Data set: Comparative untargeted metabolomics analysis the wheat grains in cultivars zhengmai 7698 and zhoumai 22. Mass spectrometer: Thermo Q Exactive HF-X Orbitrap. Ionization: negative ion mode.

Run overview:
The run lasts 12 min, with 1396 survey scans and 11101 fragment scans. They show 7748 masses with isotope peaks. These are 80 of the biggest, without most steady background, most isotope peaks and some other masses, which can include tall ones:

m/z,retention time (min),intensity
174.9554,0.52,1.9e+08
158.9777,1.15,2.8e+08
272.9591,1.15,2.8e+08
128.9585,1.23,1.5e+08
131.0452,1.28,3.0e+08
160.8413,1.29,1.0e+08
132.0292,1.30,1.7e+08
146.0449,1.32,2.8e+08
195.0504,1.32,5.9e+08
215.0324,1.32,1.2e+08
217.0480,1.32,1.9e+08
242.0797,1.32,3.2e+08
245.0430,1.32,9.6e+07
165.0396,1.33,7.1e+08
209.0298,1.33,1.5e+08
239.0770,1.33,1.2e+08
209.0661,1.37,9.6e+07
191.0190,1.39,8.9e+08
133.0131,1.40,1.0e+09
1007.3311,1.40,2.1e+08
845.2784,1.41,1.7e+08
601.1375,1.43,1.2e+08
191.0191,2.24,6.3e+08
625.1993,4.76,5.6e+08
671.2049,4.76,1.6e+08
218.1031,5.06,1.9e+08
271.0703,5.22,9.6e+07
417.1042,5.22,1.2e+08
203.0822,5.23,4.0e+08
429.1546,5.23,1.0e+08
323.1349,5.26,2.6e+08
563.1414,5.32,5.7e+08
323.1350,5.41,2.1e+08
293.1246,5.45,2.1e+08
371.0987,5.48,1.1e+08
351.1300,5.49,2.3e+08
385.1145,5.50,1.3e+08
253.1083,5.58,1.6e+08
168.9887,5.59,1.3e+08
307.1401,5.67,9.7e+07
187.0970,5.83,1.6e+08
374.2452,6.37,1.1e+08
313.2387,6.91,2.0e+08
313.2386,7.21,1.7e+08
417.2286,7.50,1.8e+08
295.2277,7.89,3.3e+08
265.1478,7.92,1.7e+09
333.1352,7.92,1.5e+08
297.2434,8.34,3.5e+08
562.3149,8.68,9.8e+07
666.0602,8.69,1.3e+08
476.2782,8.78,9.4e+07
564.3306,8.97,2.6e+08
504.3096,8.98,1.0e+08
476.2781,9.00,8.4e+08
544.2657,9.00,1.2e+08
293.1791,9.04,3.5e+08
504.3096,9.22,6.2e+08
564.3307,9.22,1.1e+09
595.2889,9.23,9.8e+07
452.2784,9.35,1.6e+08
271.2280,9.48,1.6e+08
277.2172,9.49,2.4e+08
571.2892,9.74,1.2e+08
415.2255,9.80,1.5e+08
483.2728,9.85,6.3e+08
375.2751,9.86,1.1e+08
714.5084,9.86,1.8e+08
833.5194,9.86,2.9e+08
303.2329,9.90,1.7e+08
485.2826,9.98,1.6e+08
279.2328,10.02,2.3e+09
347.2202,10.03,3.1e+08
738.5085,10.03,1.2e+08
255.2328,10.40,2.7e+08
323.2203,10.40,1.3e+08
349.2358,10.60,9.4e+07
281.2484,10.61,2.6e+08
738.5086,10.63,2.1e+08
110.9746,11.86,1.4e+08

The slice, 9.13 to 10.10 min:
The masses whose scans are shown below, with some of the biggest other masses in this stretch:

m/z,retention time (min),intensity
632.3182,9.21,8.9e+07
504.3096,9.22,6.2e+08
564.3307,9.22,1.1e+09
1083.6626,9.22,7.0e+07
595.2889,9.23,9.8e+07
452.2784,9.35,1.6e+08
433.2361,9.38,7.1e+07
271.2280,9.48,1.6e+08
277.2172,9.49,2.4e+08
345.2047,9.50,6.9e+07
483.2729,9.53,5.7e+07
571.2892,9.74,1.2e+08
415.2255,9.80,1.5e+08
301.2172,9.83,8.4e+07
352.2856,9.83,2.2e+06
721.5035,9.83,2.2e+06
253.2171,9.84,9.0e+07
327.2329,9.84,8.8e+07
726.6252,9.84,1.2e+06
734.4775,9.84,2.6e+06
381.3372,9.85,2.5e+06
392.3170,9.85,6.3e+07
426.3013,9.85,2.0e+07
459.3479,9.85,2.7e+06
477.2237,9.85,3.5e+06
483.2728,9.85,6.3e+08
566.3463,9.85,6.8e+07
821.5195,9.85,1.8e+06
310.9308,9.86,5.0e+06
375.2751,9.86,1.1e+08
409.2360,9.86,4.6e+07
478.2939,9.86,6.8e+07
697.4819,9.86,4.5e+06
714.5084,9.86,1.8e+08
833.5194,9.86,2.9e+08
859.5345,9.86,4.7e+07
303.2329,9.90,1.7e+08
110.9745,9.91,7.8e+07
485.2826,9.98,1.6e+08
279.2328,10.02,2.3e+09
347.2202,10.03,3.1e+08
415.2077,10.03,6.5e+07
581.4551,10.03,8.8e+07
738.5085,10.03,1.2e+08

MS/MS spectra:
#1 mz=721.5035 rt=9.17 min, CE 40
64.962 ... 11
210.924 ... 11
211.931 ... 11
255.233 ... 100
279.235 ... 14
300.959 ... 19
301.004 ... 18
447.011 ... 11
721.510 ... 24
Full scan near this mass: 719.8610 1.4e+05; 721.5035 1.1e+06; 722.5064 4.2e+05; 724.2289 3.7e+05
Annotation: The ion is C38H74O10P-. A better scan would help confirm this.

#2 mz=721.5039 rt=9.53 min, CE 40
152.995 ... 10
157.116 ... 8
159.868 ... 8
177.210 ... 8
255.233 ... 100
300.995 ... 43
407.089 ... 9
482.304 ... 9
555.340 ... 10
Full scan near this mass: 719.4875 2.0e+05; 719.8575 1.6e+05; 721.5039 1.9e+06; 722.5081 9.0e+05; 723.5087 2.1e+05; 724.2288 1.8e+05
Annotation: Lipid: PG 16:0_16:0 (C38H75O10P, [M-H]-).
Annotated peaks: 152.995: C3H6O5P-

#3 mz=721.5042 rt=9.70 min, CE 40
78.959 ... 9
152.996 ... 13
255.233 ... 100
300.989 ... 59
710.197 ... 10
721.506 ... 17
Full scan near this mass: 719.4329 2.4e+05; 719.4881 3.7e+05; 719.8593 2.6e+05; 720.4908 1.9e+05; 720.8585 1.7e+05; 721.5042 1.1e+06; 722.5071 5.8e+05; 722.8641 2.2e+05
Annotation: Tentative composition C38H74O10P-.

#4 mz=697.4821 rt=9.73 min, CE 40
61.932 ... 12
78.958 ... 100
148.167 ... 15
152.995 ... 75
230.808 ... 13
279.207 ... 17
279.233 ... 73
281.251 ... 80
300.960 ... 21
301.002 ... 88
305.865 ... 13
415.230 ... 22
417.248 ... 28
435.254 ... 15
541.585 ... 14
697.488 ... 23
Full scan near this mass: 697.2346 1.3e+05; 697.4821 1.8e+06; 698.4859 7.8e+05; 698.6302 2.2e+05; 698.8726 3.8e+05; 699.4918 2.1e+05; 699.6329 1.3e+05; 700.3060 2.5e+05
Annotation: Ion C39H70O8P-, likely [M-H]- of C39H71O8P; structure open.

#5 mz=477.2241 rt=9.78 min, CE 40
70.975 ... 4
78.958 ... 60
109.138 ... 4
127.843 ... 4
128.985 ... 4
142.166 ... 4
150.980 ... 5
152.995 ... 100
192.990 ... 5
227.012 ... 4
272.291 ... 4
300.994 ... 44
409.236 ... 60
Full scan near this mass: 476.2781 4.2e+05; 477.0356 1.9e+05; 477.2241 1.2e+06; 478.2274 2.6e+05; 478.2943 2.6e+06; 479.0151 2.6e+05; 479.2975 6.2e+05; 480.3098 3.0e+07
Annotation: A weak lead: LPA 16:0, C19H39O7P, [M-H+HCOONa]-. This ion alone may not settle the call. (p = 0.61).
Annotated peaks: 78.958: O3P-

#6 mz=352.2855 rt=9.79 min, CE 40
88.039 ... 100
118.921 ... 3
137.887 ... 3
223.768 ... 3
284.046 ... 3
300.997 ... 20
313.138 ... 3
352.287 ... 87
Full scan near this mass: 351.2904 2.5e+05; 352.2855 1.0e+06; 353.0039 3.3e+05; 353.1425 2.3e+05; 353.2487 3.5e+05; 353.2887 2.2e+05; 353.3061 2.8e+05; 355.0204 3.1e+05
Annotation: Tentative formulas, best first: C21H38NO3-, score 0.80. Top candidate: [M-H]- of C21H39NO3.

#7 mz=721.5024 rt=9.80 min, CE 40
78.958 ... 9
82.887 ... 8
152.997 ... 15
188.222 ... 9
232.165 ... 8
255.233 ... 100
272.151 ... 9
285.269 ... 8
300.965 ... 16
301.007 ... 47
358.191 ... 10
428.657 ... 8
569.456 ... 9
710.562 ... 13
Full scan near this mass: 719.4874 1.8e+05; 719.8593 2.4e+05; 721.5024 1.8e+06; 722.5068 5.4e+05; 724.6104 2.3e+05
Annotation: The ion is C38H74O10P-. A better scan would help confirm this.

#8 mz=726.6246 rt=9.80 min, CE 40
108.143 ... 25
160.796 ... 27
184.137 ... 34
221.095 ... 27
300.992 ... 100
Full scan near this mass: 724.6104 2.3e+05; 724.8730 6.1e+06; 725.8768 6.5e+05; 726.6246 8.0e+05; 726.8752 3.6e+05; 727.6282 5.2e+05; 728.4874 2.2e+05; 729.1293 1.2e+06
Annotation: Tentative composition C43H84NO7-. This ion alone may not settle the call. Some main peaks are unassigned, so the spectrum may be mixed. The spectrum may be mixed.

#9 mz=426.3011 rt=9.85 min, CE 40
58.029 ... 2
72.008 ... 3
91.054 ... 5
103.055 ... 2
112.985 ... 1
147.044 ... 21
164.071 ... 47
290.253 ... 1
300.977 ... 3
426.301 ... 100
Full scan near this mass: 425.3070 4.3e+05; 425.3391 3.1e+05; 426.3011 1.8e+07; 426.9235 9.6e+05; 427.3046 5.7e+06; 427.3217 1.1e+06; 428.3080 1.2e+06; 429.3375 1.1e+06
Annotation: Tentative formulas, best first: C27H40NO3-, score 0.89. Top candidate: [M-H]- of C27H41NO3. If C27H40NO3-: peaks explained: 164.071 C9H10NO2-, 147.044 C9H7O2-, 91.054 C7H7-, 72.008 C2H2NO2-, 58.029 C2H4NO-.

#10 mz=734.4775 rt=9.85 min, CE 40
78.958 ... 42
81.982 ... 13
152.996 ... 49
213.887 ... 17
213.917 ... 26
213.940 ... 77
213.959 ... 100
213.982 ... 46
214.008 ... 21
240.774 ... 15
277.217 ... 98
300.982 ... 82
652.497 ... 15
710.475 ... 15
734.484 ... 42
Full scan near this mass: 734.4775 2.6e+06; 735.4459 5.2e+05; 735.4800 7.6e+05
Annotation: Tentative composition C41H69NO8P-. A better scan would help confirm this.

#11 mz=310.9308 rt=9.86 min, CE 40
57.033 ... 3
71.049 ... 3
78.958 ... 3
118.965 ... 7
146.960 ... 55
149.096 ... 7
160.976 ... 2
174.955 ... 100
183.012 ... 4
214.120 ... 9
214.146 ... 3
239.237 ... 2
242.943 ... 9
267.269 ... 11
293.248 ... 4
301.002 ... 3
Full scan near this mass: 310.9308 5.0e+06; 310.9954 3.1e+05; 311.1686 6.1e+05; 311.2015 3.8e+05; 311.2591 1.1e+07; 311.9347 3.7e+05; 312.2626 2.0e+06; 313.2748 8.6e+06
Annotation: Likely inorganic or metal-containing ion. (p = 0.80) The spectrum may be mixed.

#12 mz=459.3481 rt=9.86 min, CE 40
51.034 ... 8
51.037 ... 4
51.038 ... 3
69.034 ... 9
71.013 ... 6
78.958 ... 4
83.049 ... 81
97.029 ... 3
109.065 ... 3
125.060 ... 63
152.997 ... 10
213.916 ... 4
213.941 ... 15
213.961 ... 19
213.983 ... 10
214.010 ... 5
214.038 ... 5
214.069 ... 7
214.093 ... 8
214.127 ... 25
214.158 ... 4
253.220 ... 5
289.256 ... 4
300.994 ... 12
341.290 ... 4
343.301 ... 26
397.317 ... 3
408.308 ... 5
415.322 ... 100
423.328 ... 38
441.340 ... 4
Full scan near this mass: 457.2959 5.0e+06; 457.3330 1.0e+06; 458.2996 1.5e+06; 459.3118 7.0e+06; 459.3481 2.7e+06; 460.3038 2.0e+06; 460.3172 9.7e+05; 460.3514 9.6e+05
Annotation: Ion C29H47O4-, likely [M-H]- of C29H48O4; structure open. The spectrum may be mixed.

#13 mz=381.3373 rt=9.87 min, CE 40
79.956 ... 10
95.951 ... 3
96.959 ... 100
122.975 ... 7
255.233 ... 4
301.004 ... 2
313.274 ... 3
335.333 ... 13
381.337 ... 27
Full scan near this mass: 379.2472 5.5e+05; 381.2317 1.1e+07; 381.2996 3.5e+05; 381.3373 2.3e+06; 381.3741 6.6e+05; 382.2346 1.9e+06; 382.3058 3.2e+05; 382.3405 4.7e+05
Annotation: Tentative composition C24H45O3-. A better scan would help confirm this. The spectrum may be mixed.

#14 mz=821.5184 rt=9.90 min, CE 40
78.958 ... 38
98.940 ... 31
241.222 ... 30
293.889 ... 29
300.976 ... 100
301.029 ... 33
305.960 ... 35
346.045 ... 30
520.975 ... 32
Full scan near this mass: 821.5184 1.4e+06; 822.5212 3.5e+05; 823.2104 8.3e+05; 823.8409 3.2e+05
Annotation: Tentative composition C42H78O13P-.

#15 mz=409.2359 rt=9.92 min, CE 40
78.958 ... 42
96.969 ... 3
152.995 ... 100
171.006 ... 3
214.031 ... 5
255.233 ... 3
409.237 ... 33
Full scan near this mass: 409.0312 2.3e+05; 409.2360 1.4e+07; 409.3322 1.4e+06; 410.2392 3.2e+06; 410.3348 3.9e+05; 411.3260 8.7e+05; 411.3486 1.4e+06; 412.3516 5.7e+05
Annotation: Appears at about the same time as scan 5, and together they fit one molecule, C19H39O7P, as [M-H+HCOONa]- there and [M-H]- here. Likely the lipid LPA 16:0 (C19H39O7P, [M-H]-). (p = 0.84).
Annotated peaks: 78.958: O3P- | 152.995: C3H6O5P- | 409.237: C19H38O7P- (precursor)

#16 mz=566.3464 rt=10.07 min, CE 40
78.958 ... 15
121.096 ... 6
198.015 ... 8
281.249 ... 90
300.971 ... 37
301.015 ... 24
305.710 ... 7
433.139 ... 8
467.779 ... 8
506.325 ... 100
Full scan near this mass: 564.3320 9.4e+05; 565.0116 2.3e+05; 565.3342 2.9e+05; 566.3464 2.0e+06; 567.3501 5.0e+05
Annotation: [M+HCOO]- of LPC 18:1, C26H52NO7P (rule-based lipid annotation).
Annotated peaks: 78.958: O3P- | 198.015: C4H9NO6P-

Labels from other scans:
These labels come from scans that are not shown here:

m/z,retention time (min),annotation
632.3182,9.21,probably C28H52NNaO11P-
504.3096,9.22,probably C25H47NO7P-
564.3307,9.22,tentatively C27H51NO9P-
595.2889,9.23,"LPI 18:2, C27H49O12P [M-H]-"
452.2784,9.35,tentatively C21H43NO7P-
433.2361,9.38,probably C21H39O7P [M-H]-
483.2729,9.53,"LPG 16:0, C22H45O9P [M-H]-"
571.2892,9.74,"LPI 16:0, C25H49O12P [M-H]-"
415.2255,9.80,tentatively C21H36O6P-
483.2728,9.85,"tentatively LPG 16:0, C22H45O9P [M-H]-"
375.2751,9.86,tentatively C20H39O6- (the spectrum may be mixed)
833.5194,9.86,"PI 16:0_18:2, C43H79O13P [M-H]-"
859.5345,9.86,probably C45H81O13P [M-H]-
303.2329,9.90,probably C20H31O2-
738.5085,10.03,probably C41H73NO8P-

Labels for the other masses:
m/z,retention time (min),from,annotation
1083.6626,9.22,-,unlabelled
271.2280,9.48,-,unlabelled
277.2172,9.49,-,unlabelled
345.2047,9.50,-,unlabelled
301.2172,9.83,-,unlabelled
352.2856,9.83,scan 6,unlabelled
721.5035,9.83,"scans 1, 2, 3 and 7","PG 16:0_16:0 or its isomer BMP, C38H75O10P [M-H]-"
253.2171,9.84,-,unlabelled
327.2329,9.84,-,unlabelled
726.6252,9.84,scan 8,tentatively C43H84NO7- (the spectrum may be mixed)
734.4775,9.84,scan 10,tentatively C41H69NO8P-
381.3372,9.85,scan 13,tentatively C24H45O3- (the spectrum may be mixed)
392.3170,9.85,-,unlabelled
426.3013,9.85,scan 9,unlabelled
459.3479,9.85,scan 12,probably C29H48O4 [M-H]- (the spectrum may be mixed)
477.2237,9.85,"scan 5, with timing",probably [M-H+HCOONa]- of the molecule that gives 409.2360 (likely LPA 16:0)
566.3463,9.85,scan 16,"LPC 18:1, C26H52NO7P [M+HCOO]-"
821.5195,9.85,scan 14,tentatively C42H78O13P-
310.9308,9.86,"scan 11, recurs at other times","probably an inorganic or metal-containing ion (perhaps background, or a peak's tail)"
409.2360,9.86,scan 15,"likely LPA 16:0, C19H39O7P [M-H]-"
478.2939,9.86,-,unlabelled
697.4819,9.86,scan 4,probably C39H71O8P [M-H]-
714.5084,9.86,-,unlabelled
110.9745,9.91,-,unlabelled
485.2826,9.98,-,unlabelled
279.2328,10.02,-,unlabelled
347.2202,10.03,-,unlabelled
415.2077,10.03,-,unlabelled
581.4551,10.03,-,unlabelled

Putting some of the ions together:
- At 9.86 min, 2 masses probably come from one molecule, likely LPA 16:0 (C19H39O7P): 409.2360 [M-H]- and 477.2237 [M-H+HCOONa]-.